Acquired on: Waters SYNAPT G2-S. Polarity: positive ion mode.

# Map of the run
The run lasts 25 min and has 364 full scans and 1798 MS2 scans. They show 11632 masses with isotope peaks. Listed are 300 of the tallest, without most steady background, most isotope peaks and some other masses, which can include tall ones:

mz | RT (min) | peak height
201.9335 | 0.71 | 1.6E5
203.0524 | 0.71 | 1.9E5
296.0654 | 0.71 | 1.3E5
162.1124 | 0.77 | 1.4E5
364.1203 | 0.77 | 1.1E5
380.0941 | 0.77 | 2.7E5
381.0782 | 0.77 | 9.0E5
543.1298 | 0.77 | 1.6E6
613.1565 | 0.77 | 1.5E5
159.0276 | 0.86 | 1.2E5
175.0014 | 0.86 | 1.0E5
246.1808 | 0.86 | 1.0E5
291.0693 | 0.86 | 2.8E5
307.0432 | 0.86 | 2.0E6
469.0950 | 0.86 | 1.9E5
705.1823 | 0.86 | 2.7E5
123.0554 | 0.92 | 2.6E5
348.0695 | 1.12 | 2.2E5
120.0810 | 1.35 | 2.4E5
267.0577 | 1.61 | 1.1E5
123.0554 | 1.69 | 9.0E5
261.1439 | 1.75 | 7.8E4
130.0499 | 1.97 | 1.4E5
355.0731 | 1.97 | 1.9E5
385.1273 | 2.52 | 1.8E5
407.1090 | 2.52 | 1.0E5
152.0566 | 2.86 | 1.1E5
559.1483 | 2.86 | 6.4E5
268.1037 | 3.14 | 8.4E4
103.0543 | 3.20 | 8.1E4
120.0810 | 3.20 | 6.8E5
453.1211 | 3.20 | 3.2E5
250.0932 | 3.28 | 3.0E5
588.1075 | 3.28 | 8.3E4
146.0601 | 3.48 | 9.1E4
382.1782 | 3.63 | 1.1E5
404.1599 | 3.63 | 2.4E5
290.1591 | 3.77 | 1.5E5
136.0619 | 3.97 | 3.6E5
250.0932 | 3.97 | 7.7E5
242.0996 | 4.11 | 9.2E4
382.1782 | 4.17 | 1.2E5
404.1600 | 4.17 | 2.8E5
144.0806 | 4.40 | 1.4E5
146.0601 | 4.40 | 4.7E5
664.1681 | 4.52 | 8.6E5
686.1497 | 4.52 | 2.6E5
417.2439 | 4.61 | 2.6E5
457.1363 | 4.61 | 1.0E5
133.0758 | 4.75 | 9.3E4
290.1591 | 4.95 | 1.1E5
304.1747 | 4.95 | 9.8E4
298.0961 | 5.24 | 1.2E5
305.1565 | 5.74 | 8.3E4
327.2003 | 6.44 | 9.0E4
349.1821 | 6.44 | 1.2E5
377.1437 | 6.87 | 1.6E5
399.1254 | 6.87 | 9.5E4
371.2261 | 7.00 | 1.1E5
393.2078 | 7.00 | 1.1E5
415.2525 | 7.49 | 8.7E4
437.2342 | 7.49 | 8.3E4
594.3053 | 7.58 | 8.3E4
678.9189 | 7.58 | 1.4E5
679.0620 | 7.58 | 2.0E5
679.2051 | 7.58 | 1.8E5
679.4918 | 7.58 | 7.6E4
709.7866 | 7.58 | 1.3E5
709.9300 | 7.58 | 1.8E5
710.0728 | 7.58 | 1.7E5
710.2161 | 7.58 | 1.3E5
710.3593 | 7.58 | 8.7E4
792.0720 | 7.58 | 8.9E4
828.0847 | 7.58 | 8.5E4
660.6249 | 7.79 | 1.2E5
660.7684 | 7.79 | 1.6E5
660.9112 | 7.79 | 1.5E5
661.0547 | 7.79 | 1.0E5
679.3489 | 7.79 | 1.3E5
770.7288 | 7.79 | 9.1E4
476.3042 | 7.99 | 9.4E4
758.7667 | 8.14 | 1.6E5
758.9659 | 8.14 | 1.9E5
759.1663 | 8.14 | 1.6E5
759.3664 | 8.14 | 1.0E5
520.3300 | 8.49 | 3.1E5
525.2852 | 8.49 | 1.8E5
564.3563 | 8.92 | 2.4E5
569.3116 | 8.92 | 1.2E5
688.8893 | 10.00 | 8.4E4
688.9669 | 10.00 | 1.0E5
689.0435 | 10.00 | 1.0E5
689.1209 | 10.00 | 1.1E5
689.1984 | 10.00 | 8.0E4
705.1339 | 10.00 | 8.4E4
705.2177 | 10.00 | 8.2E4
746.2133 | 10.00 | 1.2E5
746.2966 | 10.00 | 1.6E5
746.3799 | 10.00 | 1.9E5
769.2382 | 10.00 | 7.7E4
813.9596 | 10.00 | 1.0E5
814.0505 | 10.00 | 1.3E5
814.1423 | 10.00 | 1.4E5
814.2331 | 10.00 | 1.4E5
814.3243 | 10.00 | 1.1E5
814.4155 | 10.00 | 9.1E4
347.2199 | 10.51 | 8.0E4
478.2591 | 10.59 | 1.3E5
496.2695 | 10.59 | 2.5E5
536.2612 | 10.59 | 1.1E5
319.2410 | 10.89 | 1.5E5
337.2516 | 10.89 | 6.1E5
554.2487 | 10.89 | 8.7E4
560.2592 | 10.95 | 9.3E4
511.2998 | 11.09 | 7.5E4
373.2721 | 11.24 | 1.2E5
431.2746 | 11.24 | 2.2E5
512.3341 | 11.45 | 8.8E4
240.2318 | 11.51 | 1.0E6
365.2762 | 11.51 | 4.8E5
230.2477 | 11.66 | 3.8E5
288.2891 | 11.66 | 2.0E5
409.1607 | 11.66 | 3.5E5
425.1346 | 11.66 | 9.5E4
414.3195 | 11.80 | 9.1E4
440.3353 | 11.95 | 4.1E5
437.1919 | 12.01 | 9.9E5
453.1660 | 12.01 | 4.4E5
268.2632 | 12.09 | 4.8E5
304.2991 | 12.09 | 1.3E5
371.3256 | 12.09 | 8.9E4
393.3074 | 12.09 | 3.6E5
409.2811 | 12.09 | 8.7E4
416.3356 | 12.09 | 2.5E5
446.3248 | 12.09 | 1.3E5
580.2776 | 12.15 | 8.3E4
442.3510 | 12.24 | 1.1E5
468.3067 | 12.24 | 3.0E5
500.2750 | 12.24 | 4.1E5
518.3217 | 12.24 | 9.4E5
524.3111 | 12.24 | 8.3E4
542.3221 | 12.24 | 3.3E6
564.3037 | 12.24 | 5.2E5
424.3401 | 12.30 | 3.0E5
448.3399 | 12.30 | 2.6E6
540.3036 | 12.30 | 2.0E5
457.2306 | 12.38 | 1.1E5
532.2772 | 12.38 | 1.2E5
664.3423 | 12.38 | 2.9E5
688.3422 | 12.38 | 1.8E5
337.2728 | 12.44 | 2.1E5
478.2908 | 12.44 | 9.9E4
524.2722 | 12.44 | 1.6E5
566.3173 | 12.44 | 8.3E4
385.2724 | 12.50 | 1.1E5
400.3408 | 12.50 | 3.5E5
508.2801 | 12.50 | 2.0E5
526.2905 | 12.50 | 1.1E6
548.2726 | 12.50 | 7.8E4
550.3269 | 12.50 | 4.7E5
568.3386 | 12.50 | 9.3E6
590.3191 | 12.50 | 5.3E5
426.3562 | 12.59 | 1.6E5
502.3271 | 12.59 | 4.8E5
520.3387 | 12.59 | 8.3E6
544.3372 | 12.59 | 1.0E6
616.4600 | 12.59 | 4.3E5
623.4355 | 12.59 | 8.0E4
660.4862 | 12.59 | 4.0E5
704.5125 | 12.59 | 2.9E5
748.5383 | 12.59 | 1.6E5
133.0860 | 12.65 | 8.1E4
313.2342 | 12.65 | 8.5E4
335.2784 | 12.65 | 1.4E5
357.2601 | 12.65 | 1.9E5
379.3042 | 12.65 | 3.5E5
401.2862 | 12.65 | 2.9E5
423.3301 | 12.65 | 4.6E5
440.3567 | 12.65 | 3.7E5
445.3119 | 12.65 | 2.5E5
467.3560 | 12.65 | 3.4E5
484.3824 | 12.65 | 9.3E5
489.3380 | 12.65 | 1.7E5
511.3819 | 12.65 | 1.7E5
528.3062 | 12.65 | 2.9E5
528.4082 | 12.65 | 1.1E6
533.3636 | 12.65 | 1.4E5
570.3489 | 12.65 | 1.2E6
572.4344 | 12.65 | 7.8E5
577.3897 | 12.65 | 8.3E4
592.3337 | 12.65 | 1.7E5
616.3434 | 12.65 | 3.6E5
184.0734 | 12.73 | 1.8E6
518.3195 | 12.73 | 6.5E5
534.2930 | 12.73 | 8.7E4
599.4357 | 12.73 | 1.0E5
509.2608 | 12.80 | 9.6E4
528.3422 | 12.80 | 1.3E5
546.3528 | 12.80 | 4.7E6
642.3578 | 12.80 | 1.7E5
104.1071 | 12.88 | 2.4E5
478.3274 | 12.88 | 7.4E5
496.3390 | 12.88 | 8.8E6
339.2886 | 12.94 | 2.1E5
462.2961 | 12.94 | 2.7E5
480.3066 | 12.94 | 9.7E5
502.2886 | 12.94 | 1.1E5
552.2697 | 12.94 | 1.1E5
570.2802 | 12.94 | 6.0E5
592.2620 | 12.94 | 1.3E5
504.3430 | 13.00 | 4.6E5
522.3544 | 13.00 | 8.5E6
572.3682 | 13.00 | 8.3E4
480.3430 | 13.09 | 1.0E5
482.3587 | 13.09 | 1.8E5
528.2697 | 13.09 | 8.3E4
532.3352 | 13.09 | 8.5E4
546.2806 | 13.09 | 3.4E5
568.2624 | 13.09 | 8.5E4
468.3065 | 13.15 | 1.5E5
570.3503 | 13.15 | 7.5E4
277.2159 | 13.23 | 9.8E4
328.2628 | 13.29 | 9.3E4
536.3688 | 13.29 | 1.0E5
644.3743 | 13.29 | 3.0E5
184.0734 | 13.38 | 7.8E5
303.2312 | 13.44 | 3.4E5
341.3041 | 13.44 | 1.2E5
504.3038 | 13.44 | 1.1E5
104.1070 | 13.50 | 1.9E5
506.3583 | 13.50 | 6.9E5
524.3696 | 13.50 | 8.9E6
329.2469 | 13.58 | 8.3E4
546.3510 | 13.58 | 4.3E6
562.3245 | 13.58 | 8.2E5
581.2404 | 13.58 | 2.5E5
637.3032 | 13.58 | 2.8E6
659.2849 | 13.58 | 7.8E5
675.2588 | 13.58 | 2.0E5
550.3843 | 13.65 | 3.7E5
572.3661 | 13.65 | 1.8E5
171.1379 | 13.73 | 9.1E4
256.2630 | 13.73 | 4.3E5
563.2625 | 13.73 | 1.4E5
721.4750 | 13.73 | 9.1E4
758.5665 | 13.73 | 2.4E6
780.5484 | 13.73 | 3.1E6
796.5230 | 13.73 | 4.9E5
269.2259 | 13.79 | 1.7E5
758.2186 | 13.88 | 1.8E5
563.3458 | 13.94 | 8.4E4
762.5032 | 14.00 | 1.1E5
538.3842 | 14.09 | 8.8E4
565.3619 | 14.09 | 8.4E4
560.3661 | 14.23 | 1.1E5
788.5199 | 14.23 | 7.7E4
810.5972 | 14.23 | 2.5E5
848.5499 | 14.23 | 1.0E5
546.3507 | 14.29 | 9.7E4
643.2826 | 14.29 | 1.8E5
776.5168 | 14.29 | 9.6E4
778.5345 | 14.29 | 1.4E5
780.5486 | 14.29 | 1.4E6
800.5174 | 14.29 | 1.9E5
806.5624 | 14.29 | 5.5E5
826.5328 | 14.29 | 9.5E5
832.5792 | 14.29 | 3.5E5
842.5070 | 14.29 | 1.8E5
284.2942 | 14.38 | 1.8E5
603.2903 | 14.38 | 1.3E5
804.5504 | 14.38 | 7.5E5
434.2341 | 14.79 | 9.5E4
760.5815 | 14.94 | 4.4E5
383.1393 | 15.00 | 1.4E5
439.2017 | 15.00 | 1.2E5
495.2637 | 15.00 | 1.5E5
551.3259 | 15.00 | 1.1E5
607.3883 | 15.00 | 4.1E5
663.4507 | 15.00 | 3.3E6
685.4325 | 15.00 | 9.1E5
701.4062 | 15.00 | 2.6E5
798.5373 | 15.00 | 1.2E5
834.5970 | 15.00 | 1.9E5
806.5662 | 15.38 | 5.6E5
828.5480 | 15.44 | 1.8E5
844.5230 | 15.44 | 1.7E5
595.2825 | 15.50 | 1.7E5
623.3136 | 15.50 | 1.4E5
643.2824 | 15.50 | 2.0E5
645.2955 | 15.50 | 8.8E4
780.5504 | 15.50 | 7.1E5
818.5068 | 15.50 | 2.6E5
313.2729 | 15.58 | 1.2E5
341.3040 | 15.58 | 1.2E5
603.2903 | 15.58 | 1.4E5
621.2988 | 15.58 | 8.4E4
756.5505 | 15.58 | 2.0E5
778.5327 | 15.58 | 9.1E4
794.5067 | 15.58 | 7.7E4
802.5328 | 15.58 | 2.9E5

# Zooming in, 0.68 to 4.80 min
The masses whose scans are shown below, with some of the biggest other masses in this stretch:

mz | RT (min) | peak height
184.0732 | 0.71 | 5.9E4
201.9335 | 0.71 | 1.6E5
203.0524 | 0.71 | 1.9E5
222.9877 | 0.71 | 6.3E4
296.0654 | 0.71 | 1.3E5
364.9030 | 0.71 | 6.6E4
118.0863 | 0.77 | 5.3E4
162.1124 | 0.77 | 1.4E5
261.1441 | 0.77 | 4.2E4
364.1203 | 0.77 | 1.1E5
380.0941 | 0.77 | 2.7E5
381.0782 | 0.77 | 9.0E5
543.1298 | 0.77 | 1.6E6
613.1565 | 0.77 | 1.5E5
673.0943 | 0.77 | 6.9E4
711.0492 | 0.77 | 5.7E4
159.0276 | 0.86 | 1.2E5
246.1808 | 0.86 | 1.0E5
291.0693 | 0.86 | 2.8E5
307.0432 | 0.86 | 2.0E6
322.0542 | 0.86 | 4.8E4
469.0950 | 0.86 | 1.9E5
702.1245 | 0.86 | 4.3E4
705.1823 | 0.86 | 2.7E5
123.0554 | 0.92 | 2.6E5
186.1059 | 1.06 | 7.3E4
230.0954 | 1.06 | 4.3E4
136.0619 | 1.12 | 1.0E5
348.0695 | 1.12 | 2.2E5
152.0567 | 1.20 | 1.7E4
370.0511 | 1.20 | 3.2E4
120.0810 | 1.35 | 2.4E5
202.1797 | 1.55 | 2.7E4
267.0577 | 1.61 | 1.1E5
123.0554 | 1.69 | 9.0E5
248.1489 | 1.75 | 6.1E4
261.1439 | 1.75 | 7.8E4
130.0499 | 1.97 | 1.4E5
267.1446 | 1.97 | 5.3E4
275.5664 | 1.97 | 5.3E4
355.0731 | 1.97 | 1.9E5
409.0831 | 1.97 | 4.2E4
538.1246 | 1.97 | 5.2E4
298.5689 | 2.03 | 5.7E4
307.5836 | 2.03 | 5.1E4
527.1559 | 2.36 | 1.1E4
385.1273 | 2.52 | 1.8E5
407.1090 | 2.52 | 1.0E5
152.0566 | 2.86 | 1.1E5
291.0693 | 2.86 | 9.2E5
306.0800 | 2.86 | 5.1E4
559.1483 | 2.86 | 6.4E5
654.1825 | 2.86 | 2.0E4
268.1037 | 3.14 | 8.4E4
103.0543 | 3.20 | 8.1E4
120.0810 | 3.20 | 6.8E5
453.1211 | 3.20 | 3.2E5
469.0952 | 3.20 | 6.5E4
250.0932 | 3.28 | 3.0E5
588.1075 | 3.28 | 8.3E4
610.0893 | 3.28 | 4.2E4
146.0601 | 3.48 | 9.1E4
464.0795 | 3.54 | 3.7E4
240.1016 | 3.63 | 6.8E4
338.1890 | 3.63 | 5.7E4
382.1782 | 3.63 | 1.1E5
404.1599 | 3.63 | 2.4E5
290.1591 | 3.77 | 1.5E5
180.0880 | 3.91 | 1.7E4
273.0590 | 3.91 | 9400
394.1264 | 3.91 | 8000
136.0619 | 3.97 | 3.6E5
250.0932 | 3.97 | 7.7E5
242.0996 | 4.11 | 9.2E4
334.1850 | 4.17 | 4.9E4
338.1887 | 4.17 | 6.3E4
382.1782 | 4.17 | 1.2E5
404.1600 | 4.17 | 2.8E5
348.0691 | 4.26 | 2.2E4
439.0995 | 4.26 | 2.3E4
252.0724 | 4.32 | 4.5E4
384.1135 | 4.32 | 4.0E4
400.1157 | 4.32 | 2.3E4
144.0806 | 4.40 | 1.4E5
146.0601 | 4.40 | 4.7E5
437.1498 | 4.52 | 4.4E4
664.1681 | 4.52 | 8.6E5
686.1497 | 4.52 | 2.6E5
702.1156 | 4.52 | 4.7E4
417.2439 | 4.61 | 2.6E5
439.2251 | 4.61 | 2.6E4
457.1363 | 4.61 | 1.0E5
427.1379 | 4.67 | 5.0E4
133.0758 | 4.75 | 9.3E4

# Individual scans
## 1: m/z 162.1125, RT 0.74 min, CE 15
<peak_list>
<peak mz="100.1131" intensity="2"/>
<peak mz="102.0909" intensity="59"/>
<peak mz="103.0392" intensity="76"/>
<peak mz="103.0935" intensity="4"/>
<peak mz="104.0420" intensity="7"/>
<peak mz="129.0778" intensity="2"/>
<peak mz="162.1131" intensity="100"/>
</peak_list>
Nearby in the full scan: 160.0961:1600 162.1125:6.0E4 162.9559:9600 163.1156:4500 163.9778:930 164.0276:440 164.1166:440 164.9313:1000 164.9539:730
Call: Ion formula C7H16NO3+; adduct and structure open. Confidence 1.00.
Peaks: 162.1131: C7H16NO3+ (precursor); 103.0392: C4H7O3+ (loss of C3H9N); 102.0909: C5H12NO+ (loss of C2H4O2)

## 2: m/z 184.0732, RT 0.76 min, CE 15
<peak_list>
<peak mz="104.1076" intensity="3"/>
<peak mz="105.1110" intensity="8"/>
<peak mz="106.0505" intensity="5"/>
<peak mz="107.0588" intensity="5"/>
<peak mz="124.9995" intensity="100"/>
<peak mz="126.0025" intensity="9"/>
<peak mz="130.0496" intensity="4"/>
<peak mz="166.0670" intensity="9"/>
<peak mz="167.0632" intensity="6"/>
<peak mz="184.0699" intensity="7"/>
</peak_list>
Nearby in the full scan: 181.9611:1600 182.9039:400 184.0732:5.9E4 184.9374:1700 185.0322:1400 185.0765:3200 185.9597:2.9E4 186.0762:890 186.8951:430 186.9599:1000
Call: Ion formula C5H15NO4P+; adduct and structure open. Confidence 1.00.
Peaks: 124.9995: C2H6O4P+ (loss of C3H9N)

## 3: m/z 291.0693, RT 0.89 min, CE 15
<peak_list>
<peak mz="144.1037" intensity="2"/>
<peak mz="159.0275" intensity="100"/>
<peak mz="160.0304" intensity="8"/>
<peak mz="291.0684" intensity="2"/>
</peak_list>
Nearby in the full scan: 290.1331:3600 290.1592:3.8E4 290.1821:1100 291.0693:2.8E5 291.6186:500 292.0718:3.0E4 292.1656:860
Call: C10H12N4O5, seen as [M+Na]+; assigned to Inosine, O=c1nc[nH]c2c1ncn2C1OC(CO)C(O)C1O. Confidence 0.94.
Possible structures for C10H12N4O5 [M+Na]+ (probability): Inosine, O=c1nc[nH]c2c1ncn2C1OC(CO)C(O)C1O, p=0.94; not listed, p=0.06
Peaks: 291.0684: C10H12N4NaO5+ (precursor); 159.0275: C5H4N4NaO+ (loss of C5H8O4)

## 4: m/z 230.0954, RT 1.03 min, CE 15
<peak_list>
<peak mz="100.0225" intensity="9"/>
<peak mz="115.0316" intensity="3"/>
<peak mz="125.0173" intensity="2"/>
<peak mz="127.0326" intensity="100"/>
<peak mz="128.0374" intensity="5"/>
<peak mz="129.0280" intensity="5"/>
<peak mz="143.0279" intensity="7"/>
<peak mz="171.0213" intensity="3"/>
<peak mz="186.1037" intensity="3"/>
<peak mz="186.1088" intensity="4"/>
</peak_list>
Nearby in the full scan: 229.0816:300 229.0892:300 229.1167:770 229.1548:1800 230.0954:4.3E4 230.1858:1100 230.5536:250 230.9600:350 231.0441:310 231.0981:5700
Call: Ion formula C9H16N3O2S+; adduct and structure open. Confidence 0.92.
Peaks: 143.0279: C5H7N2OS+ (loss of C4H9NO); 127.0326: C5H7N2S+ (loss of C4H9NO2); 100.0225: C4H6NS+ (loss of C5H10N2O2)

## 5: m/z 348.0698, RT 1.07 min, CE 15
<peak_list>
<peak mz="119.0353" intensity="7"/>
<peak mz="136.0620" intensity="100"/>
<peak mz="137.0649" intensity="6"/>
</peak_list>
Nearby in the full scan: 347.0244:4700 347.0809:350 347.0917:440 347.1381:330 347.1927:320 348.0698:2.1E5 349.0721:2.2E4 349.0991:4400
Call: [M+H]+ of C10H14N5O7P; probably adenosine 5'-monophosphate, Nc1ncnc2c1ncn2C1OC(COP(=O)(O)O)C(O)C1O or a near isomer. Confidence 0.84.
Possible structures for C10H14N5O7P [M+H]+ (probability): adenosine 5'-monophosphate, Nc1ncnc2c1ncn2C1OC(COP(=O)(O)O)C(O)C1O, p=0.29; 3'-AMP, Nc1ncnc2c1ncn2C1OC(CO)C(OP(=O)(O)O)C1O, p=0.05; 2'-Adenylic acid, Nc1ncnc2c1ncn2C1OC(CO)C(O)C1OP(=O)(O)O, p=0.04; not listed, p=0.62
Peaks: 136.0620: C5H6N5+; 119.0353: C5H3N4+

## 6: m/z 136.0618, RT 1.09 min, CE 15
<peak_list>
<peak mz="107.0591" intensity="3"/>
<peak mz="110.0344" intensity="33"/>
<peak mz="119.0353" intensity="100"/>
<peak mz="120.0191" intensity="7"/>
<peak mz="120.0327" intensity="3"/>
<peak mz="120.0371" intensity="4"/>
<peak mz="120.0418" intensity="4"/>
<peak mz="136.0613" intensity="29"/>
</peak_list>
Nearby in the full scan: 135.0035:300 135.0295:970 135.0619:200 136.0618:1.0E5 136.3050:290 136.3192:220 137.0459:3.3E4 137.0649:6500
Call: Ion formula C5H6N5+; adduct and structure open. Confidence 1.00.
Peaks: 136.0613: C5H6N5+ (precursor); 119.0353: C5H3N4+ (loss of NH3)

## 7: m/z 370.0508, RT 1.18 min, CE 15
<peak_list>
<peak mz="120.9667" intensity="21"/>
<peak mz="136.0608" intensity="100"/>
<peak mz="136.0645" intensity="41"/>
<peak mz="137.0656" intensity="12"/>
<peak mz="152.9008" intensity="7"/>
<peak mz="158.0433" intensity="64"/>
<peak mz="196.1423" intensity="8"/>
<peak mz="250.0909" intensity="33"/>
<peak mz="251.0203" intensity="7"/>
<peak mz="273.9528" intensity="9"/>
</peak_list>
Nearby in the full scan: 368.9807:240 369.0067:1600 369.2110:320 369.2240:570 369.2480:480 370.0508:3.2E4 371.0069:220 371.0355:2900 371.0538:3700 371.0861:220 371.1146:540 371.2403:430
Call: Elutes with scan 5, and together they fit one molecule, C10H14N5O7P, as [M+H]+ there and [M+Na]+ here. The ion is then C10H14N5NaO7P+.
Peaks: 251.0203: C8H9N2NaO4P+ (loss of C2H5N3O3); 250.0909: C8H13N5NaO3+ (loss of C2HO4P)

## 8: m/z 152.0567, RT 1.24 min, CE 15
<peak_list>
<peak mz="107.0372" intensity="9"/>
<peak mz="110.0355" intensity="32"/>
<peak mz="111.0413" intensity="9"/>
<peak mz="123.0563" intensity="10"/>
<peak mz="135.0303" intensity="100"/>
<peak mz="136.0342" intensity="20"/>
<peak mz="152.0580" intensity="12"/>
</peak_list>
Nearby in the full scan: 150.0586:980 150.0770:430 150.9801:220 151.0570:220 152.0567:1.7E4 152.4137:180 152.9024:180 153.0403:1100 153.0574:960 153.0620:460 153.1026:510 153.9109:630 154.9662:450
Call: Ion formula C5H6N5O+; adduct and structure open. Confidence 1.00.
Peaks: 152.0580: C5H6N5O+ (precursor); 135.0303: C5H3N4O+ (loss of NH3); 110.0355: C4H4N3O+ (loss of CH2N2)

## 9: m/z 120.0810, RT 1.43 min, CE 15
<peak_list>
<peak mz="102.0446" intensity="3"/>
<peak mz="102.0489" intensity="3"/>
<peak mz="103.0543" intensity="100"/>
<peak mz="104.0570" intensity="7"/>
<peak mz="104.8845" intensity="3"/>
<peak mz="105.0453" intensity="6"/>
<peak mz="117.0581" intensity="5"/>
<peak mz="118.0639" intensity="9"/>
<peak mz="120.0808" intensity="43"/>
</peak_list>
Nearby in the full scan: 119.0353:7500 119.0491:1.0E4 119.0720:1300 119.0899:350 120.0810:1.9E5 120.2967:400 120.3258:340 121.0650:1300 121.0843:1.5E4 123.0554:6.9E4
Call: Ion formula C8H10N+; adduct and structure open. Confidence 1.00.
Peaks: 120.0808: C8H10N+ (precursor); 103.0543: C8H7+ (loss of NH3)

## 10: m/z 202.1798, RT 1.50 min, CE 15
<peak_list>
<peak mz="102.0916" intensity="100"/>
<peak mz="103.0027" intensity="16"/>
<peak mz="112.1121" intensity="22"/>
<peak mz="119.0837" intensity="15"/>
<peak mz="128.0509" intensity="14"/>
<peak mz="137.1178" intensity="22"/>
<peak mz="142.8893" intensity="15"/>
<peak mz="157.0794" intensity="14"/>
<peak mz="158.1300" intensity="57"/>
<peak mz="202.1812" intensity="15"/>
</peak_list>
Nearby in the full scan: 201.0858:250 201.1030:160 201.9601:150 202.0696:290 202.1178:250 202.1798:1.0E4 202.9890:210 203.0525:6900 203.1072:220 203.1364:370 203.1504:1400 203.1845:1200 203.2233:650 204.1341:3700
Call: Ion formula C11H24NO2+; adduct and structure open. Confidence 0.92.
Possible structures for C11H23NO2 [M+H]+ (probability): 4-Hydroxy-1-(2-hydroxyethyl)-2,2,6,6-tetramethylpiperidine, CC1(C)CC(O)CC(C)(C)N1CCO, p=0.10; not listed, p=0.90
Peaks: 202.1812: C11H24NO2+ (precursor); 112.1121: C7H14N+ (loss of C4H10O2); 102.0916: C5H12NO+ (loss of C6H12O)

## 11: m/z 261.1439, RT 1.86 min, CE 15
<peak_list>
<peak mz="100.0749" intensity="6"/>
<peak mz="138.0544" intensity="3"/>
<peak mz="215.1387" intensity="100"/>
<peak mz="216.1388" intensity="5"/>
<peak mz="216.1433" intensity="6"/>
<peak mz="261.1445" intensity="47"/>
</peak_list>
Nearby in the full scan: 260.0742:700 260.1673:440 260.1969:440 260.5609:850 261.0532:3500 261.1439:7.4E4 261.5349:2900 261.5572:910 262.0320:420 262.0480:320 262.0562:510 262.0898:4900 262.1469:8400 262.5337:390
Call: Likely formula C11H20N2O5 ([M+H]+, ion C11H21N2O5+). Confidence 0.76.
Peaks: 261.1445: C11H21N2O5+ (precursor); 215.1387: C10H19N2O3+ (loss of CH2O2); 100.0749: C5H10NO+ (loss of C6H11NO4)

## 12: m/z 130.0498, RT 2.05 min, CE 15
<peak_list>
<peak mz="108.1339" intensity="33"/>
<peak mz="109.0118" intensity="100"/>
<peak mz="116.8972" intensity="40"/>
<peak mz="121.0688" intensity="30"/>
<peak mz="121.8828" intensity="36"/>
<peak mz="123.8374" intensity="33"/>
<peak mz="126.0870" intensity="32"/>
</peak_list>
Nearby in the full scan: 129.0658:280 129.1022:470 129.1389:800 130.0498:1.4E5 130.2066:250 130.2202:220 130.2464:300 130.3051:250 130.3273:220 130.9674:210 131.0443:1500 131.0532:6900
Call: Ion formula probably C5H8NO3+. Much of the strong signal is not assigned to this ion.

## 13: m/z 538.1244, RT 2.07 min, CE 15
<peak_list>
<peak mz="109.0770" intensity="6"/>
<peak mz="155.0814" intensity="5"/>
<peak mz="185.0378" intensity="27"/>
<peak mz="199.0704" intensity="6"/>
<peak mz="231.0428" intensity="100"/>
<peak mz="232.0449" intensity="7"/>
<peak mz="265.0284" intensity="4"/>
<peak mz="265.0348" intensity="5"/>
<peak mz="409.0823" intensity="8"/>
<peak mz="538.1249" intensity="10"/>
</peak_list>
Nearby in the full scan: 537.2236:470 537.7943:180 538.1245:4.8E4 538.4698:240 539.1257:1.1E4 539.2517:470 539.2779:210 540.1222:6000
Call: Likely formula C18H27N5O10S2 ([M+H]+, ion C18H28N5O10S2+). Confidence 0.94.
Peaks: 538.1249: C18H28N5O10S2+ (precursor); 199.0704: C8H11N2O4+; 155.0814: C7H11N2O2+; 109.0770: C6H9N2+

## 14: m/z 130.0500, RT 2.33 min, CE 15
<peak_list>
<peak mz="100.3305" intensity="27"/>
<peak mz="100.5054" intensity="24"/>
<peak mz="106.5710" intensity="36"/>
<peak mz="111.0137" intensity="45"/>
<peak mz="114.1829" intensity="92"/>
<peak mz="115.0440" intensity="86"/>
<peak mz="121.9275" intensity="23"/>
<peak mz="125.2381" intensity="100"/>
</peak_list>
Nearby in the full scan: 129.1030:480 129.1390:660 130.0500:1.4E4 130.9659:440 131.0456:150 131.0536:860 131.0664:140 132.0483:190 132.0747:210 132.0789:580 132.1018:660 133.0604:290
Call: Ion formula probably C5H8NO3+. Much of the strong signal is not assigned to this ion.

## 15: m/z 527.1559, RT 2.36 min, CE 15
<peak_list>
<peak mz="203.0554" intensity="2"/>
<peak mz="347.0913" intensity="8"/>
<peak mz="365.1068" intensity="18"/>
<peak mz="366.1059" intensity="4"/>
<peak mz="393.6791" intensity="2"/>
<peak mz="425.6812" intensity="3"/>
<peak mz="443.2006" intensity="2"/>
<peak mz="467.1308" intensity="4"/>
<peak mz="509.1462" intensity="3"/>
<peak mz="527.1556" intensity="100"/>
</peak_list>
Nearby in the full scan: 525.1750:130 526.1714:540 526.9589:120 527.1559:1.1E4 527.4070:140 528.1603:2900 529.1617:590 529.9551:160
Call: Ion formula C18H32NaO16+; adduct and structure open. Confidence 1.00.
Peaks: 527.1556: C18H32NaO16+ (precursor); 509.1462: C18H30NaO15+ (loss of H2O); 203.0554: C8H11O6+

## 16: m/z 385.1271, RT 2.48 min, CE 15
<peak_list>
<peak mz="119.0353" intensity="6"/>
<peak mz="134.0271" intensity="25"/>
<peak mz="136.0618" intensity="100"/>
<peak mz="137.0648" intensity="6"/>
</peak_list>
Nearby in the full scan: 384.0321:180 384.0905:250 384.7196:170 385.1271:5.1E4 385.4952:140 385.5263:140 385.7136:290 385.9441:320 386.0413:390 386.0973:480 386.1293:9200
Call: C14H20N6O5S, [M+H]+: S-adenosylhomocysteine or an isomer (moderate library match). Nc1ncnc2c1ncn2C1OC(CSCCC(N)C(=O)O)C(O)C1O.
Peaks: 134.0271: C4H8NO2S+; 119.0353: C5H3N4+

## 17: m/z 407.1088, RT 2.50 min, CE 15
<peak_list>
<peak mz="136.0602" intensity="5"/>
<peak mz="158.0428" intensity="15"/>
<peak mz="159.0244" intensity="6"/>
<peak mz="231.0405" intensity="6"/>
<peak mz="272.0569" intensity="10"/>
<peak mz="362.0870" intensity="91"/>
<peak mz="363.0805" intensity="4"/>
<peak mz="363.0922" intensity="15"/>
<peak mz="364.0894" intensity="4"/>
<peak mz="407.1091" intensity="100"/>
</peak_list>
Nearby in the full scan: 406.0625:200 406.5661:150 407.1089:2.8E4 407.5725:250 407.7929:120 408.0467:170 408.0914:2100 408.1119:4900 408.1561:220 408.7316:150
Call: Comes out with scan 16, and the two masses fit one molecule, C14H20N6O5S, as [M+H]+ there and [M+Na]+ here. [M+Na]+ of C14H20N6O5S, probably S-adenosylhomocysteine, Nc1ncnc2c1ncn2C1OC(CSCCC(N)C(=O)O)C(O)C1O. Confidence 0.80.
Possible structures for C14H20N6O5S [M+Na]+ (probability): S-adenosylhomocysteine, Nc1ncnc2c1ncn2C1OC(CSCCC(N)C(=O)O)C(O)C1O, p=0.80; Nc1ccnc2c1nnn2C1OC(CSCCC(N)C(=O)O)C(O)C1O, p=0.05; not listed, p=0.15
Peaks: 407.1091: C14H20N6NaO5S+ (precursor); 362.0870: C13H17N5NaO4S+ (loss of CH3NO); 159.0244: C8H8NaS+

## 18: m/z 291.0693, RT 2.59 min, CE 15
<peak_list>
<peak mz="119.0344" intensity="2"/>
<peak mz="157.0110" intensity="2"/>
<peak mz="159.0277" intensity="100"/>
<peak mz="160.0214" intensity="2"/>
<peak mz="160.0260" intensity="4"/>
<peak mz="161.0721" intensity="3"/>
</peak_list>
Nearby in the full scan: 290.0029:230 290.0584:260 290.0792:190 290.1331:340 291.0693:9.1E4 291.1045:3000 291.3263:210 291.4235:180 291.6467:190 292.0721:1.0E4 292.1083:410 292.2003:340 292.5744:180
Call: Inosine, O=c1nc[nH]c2c1ncn2C1OC(CO)C(O)C1O or a close isomer (C10H12N4O5, [M+Na]+). Confidence 0.93.
Possible structures for C10H12N4O5 [M+Na]+ (probability): Inosine, O=c1nc[nH]c2c1ncn2C1OC(CO)C(O)C1O, p=0.46; not listed, p=0.54
Peaks: 159.0277: C5H4N4NaO+ (loss of C5H8O4)

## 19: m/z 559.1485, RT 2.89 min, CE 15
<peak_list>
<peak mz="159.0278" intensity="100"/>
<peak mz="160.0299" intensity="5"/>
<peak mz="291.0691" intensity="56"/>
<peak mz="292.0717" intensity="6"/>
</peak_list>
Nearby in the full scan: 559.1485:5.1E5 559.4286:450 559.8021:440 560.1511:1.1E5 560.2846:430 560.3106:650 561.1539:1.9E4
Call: This mass peaks at the same time as that of scan 18, and together they fit one molecule, C10H12N4O5, as [M+Na]+ there and [2M+Na]+ here. The ion is then C20H24N8NaO10+.

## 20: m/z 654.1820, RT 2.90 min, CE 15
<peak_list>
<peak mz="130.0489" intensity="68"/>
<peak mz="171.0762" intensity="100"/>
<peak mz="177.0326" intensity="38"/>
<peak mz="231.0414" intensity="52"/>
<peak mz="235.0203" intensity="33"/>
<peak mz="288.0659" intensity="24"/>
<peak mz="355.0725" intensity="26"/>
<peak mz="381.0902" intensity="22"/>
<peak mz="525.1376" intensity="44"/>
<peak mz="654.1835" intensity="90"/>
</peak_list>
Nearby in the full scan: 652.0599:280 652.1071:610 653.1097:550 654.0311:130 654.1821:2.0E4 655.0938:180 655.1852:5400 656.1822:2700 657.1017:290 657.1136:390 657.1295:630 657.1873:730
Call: Ion formula probably C22H36N7O12S2+. Confidence 0.50.
Peaks: 654.1835: C22H36N7O12S2+ (precursor); 525.1376: C20H25N6O9S+; 171.0762: C7H11N2O3+; 130.0489: C5H8NO3+

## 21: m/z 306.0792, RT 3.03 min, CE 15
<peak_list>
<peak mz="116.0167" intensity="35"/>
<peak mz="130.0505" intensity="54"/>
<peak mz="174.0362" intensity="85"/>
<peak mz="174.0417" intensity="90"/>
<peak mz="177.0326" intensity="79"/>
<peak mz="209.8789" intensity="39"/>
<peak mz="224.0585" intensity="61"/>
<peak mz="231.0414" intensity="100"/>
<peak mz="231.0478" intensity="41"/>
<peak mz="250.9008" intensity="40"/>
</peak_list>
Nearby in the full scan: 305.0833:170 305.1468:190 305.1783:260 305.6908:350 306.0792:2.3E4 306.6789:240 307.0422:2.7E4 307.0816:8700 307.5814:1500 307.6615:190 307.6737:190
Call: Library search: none. No formula scored well. Precursor loses C2H5NO2 to 231.0478. Low-mass fragments fit 130.0505 C5H8NO3+.

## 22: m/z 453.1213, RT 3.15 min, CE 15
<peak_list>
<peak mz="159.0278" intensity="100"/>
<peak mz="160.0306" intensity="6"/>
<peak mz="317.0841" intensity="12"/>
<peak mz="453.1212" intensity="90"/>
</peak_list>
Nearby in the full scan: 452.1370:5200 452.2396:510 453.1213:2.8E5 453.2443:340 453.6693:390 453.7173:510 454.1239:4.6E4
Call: Likely formula C16H22N4O10 ([M+Na]+, ion C16H22N4NaO10+). Confidence 0.97.

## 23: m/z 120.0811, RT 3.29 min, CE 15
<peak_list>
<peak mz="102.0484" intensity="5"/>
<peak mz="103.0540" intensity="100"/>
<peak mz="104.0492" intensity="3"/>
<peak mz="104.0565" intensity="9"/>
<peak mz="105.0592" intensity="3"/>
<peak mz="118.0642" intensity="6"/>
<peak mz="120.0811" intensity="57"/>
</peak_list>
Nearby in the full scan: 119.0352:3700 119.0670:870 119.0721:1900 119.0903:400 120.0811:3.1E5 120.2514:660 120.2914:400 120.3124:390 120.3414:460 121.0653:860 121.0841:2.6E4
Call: Ion formula C8H10N+; adduct and structure open. May be an in-source fragment. Confidence 1.00.
Peaks: 120.0811: C8H10N+ (precursor); 103.0540: C8H7+ (loss of NH3)

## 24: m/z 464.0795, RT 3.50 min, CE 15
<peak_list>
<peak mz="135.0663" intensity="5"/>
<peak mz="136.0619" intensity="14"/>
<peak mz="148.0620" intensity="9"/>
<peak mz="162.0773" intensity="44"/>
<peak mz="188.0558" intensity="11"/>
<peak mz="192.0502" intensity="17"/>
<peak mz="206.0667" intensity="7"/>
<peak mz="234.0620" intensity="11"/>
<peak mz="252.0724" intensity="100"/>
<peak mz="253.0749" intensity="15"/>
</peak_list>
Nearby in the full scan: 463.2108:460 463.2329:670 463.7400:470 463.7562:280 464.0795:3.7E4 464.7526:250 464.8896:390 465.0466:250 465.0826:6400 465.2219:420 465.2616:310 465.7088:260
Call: [M+H]+ of 2-[[9-[(2S,3S,4R,5R)-3,4-dihydroxy-5-(phosphonooxymethyl)oxolan-2-yl]purin-6-yl]amino]butanedioic acid (C14H18N5O11P); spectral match. O=C(O)CC(Nc1ncnc2c1ncn2C1OC(COP(=O)(O)O)C(O)C1O)C(=O)O.
Peaks: 148.0620: C6H6N5+; 136.0619: C5H6N5+ protonated adenine

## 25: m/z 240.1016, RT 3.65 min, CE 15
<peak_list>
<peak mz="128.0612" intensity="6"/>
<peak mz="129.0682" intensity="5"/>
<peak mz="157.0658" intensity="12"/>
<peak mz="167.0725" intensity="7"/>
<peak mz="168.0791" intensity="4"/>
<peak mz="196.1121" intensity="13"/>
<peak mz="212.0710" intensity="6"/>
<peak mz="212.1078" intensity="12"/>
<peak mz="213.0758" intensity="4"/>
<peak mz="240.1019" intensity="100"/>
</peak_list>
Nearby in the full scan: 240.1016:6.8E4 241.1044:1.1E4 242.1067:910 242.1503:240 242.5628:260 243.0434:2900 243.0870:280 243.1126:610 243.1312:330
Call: Ion formula probably C15H14NO2+. Confidence 0.80.
Peaks: 240.1019: C15H14NO2+ (precursor); 212.1078: C14H14NO+ (loss of CO); 212.0710: C13H10NO2+ (loss of C2H4); 196.1121: C14H14N+ (loss of CO2); 157.0658: C11H9O+ (loss of C4H5NO)

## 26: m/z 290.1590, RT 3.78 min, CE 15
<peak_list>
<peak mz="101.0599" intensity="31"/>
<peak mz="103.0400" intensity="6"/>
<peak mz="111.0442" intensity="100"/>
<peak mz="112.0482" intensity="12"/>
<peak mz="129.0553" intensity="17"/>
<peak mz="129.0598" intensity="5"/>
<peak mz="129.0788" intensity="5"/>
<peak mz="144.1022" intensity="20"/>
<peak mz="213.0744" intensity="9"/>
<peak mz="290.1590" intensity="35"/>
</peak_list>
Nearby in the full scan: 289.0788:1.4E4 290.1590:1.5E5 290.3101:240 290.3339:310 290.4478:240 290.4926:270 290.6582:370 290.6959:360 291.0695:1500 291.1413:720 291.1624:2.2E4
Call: Likely the lipid CAR 6:1;O2 (C13H23NO6, [M+H]+). Confidence 0.78.
Peaks: 290.1590: C13H24NO6+ (precursor); 213.0744: C10H13O5+; 144.1022: C7H14NO2+ (loss of C6H10O4); 129.0553: C6H9O3+ (loss of C7H15NO3); 111.0442: C6H7O2+ (loss of C7H17NO4); 103.0400: C4H7O3+ (loss of C9H17NO3); 101.0599: C5H9O2+ (loss of C8H15NO4)

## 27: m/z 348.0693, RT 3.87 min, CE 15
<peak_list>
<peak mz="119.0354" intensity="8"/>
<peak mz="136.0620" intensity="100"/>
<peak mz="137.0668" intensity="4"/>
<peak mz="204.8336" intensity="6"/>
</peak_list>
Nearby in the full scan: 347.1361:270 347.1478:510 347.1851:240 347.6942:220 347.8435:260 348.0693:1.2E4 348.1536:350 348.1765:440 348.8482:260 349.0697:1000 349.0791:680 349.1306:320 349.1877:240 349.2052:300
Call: Likely formula C10H14N5O7P ([M+H]+, ion C10H15N5O7P+). Confidence 0.90.
Peaks: 136.0620: C5H6N5+; 119.0354: C5H3N4+

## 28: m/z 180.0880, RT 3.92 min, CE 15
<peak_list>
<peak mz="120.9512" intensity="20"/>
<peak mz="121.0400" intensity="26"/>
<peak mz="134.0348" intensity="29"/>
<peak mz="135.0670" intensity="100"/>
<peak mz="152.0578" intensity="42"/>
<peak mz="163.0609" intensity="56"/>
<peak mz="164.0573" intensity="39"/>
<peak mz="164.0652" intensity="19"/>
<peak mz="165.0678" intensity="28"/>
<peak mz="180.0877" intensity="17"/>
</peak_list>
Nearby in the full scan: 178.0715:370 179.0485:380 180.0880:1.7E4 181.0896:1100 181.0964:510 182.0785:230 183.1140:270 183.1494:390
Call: Likely formula C7H9N5O ([M+H]+, ion C7H10N5O+). Confidence 0.81.
Peaks: 180.0877: C7H10N5O+ (precursor); 164.0573: C6H6N5O+ (loss of CH4); 163.0609: C7H7N4O+ (loss of NH3); 152.0578: C5H6N5O+ (loss of C2H4); 135.0670: C6H7N4+ (loss of CH3NO); 134.0348: C6H4N3O+ (loss of CH6N2); 121.0400: C6H5N2O+ (loss of CH5N3)

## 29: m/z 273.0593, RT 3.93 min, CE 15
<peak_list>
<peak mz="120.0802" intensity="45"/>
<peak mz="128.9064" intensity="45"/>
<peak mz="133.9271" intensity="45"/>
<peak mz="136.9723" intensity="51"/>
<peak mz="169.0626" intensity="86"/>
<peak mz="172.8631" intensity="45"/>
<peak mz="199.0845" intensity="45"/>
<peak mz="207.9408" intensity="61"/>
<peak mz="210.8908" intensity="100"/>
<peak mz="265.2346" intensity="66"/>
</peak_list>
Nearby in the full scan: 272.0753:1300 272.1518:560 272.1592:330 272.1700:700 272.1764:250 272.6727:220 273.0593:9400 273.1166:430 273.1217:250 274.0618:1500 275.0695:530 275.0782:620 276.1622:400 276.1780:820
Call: Ion formula probably C10H10N4NaO4+. Another ion of the same compound would help confirm this. Much of the strong signal is not assigned to this ion.

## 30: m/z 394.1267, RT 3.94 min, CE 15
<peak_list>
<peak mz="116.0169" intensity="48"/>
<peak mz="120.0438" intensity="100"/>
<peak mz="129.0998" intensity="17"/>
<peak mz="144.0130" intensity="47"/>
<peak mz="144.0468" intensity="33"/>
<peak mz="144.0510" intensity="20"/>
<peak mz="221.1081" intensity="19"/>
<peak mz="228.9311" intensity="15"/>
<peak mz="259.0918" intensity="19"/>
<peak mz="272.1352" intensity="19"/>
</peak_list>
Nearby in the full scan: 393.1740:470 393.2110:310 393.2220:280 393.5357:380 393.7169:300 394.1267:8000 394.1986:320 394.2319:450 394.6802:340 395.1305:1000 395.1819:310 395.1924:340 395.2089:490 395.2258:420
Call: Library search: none. No formula scored well.

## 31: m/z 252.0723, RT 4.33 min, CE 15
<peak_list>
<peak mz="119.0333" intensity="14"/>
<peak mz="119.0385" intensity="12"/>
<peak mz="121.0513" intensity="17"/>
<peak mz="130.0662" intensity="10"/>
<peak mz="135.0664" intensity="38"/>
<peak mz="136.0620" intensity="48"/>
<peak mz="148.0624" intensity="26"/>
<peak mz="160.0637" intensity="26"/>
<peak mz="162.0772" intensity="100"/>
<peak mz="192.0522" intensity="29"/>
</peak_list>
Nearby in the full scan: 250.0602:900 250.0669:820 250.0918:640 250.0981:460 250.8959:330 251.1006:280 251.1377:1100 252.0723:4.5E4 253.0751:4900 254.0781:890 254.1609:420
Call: Likely formula C9H9N5O4 ([M+H]+, ion C9H10N5O4+). Confidence 0.97.
Possible structures for C9H9N5O4 [M+H]+ (probability): 2-(9H-purin-6-ylamino)butanedioic acid, O=C(O)CC(Nc1ncnc2[nH]cnc12)C(=O)O, p=0.32; O=C(O)CC(N=c1ncnc2[nH][nH]cc1-2)C(=O)O (in silico), p=0.04; not listed, p=0.64
Peaks: 192.0522: C7H6N5O2+ (loss of C2H4O2); 162.0772: C7H8N5+ (loss of C2H2O4); 148.0624: C6H6N5+ (loss of C3H4O4); 136.0620: C5H6N5+ (loss of C4H4O4); 135.0664: C6H7N4+ (loss of C3H3NO4); 121.0513: C5H5N4+ (loss of C4H5NO4); 119.0333: C4H7O4+ (loss of C5H3N5)

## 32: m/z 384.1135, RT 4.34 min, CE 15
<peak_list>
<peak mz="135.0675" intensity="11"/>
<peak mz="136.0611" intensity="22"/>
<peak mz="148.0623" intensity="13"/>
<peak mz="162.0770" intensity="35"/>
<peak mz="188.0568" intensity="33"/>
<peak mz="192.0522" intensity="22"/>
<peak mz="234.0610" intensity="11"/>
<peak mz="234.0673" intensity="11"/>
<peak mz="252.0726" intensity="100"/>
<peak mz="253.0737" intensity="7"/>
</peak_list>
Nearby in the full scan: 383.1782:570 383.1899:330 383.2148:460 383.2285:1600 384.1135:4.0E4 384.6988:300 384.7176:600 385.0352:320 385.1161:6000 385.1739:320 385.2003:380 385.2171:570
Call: Level 3: C14H17N5O8 | [M+H]+ | S-N6-succinyladenosine or isomer | O=C(O)CC(Nc1ncnc2c1ncn2C1OC(CO)C(O)C1O)C(=O)O.
Peaks: 252.0726: C9H10N5O4+ (loss of C5H8O4); 192.0522: C7H6N5O2+ (loss of C7H12O6); 148.0623: C6H6N5+; 135.0675: C6H7N4+

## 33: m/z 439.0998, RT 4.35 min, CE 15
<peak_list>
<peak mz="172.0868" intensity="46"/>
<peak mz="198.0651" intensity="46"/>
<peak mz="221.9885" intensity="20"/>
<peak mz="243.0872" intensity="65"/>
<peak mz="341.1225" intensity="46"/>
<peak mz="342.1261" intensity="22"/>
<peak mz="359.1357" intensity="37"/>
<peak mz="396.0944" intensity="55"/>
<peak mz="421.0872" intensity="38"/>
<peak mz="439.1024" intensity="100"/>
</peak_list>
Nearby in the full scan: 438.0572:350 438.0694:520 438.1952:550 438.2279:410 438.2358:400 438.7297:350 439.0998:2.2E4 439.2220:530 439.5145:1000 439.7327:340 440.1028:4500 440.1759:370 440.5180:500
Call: Likely formula C17H19N4O8P ([M+H]+, ion C17H20N4O8P+). Confidence 0.94.
Possible structures for C17H19N4O8P [M+H]+ (probability): Cc1cc2nc3c(O)nc(=O)nc-3n(CC(O)C(O)C3COP(=O)(O)O3)c2cc1C, p=0.10; Cc1cc2nc3c(=O)[nH]c(=O)nc-3n(CC(O)C3OP(=O)(O)OCC3O)c2cc1C (in silico), p=0.03; Cc1cc2nc3c(=O)[nH]c(=O)nc-3n(C=CC(O)C(O)COP(=O)(O)O)c2cc1C (in silico), p=0.03; not listed, p=0.84
Peaks: 439.1024: C17H20N4O8P+ (precursor); 396.0944: C16H19N3O7P+ (loss of HNCO); 359.1357: C17H19N4O5+ (loss of HPO3); 341.1225: C17H17N4O4+ (loss of H3PO4); 172.0868: C10H10N3+

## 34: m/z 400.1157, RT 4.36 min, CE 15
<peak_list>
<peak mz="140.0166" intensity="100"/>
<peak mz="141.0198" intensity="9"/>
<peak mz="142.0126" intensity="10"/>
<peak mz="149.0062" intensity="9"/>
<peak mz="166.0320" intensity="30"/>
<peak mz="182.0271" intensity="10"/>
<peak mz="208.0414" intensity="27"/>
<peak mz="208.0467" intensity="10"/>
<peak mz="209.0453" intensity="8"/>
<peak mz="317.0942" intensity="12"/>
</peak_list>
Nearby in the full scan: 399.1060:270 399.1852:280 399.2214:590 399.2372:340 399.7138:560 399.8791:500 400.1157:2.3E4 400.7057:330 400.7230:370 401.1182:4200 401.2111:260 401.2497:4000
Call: Likely formula C16H21N3O7S ([M+H]+, ion C16H22N3O7S+). Confidence 0.94.
Possible structures for C16H21N3O7S [M+H]+ (probability): CC(=O)Nc1ccc(O)c(SCC(NC(=O)CCC(N)C(=O)O)C(=O)O)c1, p=0.51; not listed, p=0.49
Peaks: 208.0467: C6H10NO7+ (loss of C10H12N2S); 208.0414: C10H10NO2S+ (loss of C6H12N2O5); 182.0271: C8H8NO2S+; 166.0320: C8H8NOS+; 149.0062: C8H5OS+; 142.0126: C5H4NO4+; 140.0166: C6H6NOS+

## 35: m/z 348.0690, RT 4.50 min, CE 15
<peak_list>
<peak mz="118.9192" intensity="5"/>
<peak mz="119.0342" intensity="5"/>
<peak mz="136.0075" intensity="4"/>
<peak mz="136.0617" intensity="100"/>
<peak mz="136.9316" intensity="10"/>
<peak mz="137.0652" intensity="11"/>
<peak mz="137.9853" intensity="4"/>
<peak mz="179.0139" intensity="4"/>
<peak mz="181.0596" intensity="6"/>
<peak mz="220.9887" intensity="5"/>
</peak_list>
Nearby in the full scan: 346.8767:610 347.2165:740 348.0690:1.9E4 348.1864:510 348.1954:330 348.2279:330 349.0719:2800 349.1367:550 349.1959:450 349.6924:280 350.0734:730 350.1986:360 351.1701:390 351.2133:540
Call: adenosine 5'-monophosphate, Nc1ncnc2c1ncn2C1OC(COP(=O)(O)O)C(O)C1O or a close isomer (C10H14N5O7P, [M+H]+). Confidence 0.93.
Possible structures for C10H14N5O7P [M+H]+ (probability): adenosine 5'-monophosphate, Nc1ncnc2c1ncn2C1OC(COP(=O)(O)O)C(O)C1O, p=0.48; 3'-AMP, Nc1ncnc2c1ncn2C1OC(CO)C(OP(=O)(O)O)C1O, p=0.15; 2'-Adenylic acid, Nc1ncnc2c1ncn2C1OC(CO)C(O)C1OP(=O)(O)O, p=0.08; Nc1ncnc2c1ncn2C1OC(CO)C(O)(P(=O)(O)O)C1O, p=0.03; Nc1ncnc2c1ncn2C1(P(=O)(O)O)OC(CO)C(O)C1O, p=0.03; not listed, p=0.23

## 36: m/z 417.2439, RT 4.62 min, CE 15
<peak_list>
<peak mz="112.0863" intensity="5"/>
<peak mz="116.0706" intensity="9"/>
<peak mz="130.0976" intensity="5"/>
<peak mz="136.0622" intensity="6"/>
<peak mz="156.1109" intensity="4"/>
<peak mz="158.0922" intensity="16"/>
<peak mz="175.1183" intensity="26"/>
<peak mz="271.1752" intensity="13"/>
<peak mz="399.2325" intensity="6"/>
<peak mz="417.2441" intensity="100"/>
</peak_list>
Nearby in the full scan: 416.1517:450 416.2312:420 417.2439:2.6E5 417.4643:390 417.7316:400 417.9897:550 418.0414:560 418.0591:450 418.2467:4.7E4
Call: Likely formula C17H32N6O6 ([M+H]+, ion C17H33N6O6+). Confidence 0.97.
Peaks: 417.2441: C17H33N6O6+ (precursor); 399.2325: C17H31N6O5+ (loss of H2O); 271.1752: C12H23N4O3+ (loss of C5H10N2O3); 175.1183: C6H15N4O2+; 158.0922: C6H12N3O2+; 136.0622: C5H6N5+; 130.0976: C5H12N3O+; 116.0706: C5H10NO2+; 112.0863: C5H10N3+

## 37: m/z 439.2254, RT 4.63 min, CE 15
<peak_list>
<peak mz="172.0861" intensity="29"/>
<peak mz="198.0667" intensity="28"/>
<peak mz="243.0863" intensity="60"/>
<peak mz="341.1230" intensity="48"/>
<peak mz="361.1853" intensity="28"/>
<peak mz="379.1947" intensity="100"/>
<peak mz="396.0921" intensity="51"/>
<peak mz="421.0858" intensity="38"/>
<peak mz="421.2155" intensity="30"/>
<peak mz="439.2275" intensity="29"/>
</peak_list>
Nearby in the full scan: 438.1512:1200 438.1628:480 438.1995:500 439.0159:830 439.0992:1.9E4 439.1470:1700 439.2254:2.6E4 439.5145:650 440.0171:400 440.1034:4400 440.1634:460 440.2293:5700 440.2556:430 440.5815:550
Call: Comes out with scan 36, and the two masses fit one molecule, C17H32N6O6, as [M+H]+ there and [M+Na]+ here. The ion is then C17H32N6NaO6+.
Peaks: 439.2275: C17H32N6NaO6+ (precursor); 421.2155: C17H30N6NaO5+ (loss of H2O); 379.1947: C16H28N4NaO5+ (loss of CH4N2O); 243.0863: C11H15O6+ (loss of C6H17N6Na); 198.0667: C11H8N3O+; 172.0861: C10H10N3+

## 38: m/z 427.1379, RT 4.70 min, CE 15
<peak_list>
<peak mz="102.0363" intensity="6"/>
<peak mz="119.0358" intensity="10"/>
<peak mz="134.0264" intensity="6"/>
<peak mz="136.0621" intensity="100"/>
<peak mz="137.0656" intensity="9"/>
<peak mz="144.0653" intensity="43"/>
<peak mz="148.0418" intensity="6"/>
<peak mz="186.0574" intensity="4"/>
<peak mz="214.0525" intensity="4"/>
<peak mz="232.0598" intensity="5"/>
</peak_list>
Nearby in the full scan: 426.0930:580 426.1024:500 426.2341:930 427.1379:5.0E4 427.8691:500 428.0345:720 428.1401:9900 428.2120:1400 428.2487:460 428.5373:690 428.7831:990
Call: Likely formula C16H22N6O6S ([M+H]+, ion C16H23N6O6S+). Confidence 0.95. Likely class: 5'-deoxyribonucleosides.
Possible structures for C16H22N6O6S [M+H]+ (probability): CC(=O)NC(CCSCC1OC(n2cnc3c(N)ncnc32)C(O)C1O)C(=O)O (in silico), p=0.21; not listed, p=0.79
Peaks: 148.0418: C5H10NO2S+; 144.0653: C6H10NO3+; 136.0621: C5H6N5+; 134.0264: C4H8NO2S+; 119.0358: C5H3N4+; 102.0363: C4H8NS+

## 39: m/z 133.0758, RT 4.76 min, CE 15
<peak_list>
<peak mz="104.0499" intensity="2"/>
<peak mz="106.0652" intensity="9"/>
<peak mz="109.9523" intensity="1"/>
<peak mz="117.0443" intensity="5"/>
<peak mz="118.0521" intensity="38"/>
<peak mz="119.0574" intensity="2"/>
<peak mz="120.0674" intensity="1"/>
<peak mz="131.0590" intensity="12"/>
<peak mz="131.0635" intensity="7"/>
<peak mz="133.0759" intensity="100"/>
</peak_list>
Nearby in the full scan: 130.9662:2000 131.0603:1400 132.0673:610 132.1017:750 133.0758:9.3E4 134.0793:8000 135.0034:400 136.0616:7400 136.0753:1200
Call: Likely formula C8H8N2 ([M+H]+, ion C8H9N2+). Confidence 0.97.
Possible structures for C8H8N2 [M+H]+ (probability): 5-Methylbenzimidazole, Cc1ccc2nc[nH]c2c1, p=0.40; 4-methyl-1H-benzimidazole, Cc1cccc2[nH]cnc12, p=0.08; not listed, p=0.52
Peaks: 133.0759: C8H9N2+ (precursor); 117.0443: C7H5N2+ (loss of CH4); 106.0652: C7H8N+ (loss of HCN); 104.0499: C7H6N+ (loss of CH3N)

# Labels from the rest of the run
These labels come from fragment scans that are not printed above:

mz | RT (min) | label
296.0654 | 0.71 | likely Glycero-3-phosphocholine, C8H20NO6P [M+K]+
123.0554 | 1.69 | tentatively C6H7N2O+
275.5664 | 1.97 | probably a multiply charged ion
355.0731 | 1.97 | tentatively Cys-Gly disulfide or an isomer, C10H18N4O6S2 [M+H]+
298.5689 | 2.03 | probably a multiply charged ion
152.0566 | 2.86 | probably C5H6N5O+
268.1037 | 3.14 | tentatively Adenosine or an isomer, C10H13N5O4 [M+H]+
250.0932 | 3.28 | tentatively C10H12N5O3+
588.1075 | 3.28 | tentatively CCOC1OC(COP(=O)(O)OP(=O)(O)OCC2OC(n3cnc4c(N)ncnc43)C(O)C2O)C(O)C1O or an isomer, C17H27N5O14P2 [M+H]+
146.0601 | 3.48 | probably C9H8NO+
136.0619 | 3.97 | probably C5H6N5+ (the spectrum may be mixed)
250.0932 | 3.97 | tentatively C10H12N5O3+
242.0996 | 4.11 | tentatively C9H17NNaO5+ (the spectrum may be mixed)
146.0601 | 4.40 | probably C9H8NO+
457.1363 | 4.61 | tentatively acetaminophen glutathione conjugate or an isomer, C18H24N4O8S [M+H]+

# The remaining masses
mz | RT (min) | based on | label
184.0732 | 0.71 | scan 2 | C5H15NO4P+
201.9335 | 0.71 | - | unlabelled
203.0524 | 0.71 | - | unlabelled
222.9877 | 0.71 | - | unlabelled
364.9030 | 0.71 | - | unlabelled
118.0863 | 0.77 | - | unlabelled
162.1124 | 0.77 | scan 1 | C7H16NO3+
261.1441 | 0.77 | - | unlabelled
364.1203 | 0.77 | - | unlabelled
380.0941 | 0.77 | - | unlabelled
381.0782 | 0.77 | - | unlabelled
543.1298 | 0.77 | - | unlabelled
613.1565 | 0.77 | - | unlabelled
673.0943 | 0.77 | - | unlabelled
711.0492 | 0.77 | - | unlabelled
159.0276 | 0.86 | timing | probably an in-source fragment of the molecule that gives 291.0693 (Inosine)
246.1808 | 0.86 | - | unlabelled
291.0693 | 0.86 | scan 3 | Inosine, C10H12N4O5 [M+Na]+
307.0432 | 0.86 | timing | probably [M+K]+ of the molecule that gives 291.0693 (Inosine)
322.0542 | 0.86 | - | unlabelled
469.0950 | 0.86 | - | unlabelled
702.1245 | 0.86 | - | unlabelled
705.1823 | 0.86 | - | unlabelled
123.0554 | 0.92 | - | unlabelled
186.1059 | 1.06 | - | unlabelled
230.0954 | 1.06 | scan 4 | C9H16N3O2S+
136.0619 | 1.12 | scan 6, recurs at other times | C5H6N5+ (perhaps background, or a peak's tail)
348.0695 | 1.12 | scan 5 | likely adenosine 5'-monophosphate or an isomer, C10H14N5O7P [M+H]+
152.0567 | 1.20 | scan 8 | C5H6N5O+
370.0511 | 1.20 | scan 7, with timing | probably [M+Na]+ of the molecule that gives 348.0695 (likely adenosine 5'-monophosphate or an isomer)
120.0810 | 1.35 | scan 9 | C8H10N+
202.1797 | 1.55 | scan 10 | C11H24NO2+
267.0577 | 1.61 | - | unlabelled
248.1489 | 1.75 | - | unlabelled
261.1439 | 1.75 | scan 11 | probably C11H20N2O5 [M+H]+
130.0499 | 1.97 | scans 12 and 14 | tentatively C5H8NO3+ (the spectrum may be mixed)
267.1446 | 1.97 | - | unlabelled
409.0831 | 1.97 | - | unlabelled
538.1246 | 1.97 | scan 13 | probably C18H27N5O10S2 [M+H]+
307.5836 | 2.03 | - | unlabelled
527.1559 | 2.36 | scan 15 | C18H32NaO16+
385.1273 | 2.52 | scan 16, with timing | probably [M+H]+ of the molecule that gives 407.1090 (likely S-adenosylhomocysteine)
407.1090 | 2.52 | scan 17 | likely S-adenosylhomocysteine, C14H20N6O5S [M+Na]+
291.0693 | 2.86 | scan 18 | Inosine or an isomer, C10H12N4O5 [M+Na]+
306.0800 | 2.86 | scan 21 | unlabelled
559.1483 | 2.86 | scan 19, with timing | probably [2M+Na]+ of the molecule that gives 291.0693 (Inosine or an isomer)
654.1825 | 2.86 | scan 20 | tentatively C22H36N7O12S2+
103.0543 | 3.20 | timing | probably an in-source fragment of the molecule that gives 120.0810 (C8H10N+)
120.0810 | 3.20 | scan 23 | C8H10N+
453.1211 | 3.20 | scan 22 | probably C16H22N4O10 [M+Na]+
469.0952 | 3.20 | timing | probably [M+K]+ of the molecule that gives 453.1211 (C16H22N4O10)
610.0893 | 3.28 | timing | probably [M+Na]+ of the molecule that gives 588.1075 (C17H27N5O14P2)
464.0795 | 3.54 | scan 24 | putatively 2-[[9-[(2S,3S,4R,5R)-3,4-dihydroxy-5-(phosphonooxymethyl)oxolan-2-yl]purin-6-yl]amino]butanedioic acid, C14H18N5O11P [M+H]+
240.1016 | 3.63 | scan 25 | tentatively C15H14NO2+
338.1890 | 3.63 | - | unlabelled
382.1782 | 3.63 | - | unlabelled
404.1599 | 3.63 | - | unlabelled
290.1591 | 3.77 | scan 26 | likely CAR 6:1;O2, C13H23NO6 [M+H]+
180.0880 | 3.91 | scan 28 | probably C7H9N5O [M+H]+
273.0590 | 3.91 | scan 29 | tentatively C10H10N4NaO4+ (the spectrum may be mixed)
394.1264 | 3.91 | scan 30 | unlabelled
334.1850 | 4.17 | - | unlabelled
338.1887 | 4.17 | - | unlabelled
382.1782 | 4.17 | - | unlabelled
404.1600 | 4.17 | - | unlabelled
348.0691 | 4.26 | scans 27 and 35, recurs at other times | adenosine 5'-monophosphate or an isomer, C10H14N5O7P [M+H]+ (perhaps background, or a peak's tail)
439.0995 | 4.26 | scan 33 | probably C17H19N4O8P [M+H]+
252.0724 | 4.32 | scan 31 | probably C9H9N5O4 [M+H]+
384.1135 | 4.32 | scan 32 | tentatively S-N6-succinyladenosine or an isomer, C14H17N5O8 [M+H]+
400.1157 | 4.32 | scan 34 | probably C16H21N3O7S [M+H]+
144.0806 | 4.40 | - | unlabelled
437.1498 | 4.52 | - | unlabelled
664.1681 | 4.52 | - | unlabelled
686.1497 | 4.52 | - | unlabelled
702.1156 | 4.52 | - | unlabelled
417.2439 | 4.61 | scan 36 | probably C17H32N6O6 [M+H]+
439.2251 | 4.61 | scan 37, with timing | probably [M+Na]+ of the molecule that gives 417.2439 (C17H32N6O6)
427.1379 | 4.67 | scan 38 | probably C16H22N6O6S [M+H]+
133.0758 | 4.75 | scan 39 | probably C8H8N2 [M+H]+

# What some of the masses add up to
- At 0.86 min, 3 masses probably come from one molecule, Inosine (C10H12N4O5): 291.0693 [M+Na]+, 307.0432 [M+K]+ and 159.0276 fragment.
- At 1.12 min, 2 masses probably come from one molecule, likely adenosine 5'-monophosphate or an isomer (C10H14N5O7P): 348.0695 [M+H]+ and 370.0511 [M+Na]+.
- At 2.52 min, 2 masses probably come from one molecule, likely S-adenosylhomocysteine (C14H20N6O5S): 407.1090 [M+Na]+ and 385.1273 [M+H]+.
- At 2.86 min, 2 masses probably come from one molecule, Inosine or an isomer (C10H12N4O5): 291.0693 [M+Na]+ and 559.1483 [2M+Na]+.
- At 3.20 min, 2 masses probably come from one molecule, C16H22N4O10: 453.1211 [M+Na]+ and 469.0952 [M+K]+.
- At 3.28 min, 2 masses probably come from one molecule, tentatively CCOC1OC(COP(=O)(O)OP(=O)(O)OCC2OC(n3cnc4c(N)ncnc43)C(O)C2O)C(O)C1O or an isomer (C17H27N5O14P2): 588.1075 [M+H]+ and 610.0893 [M+Na]+.
- At 4.61 min, 2 masses probably come from one molecule, C17H32N6O6: 417.2439 [M+H]+ and 439.2251 [M+Na]+.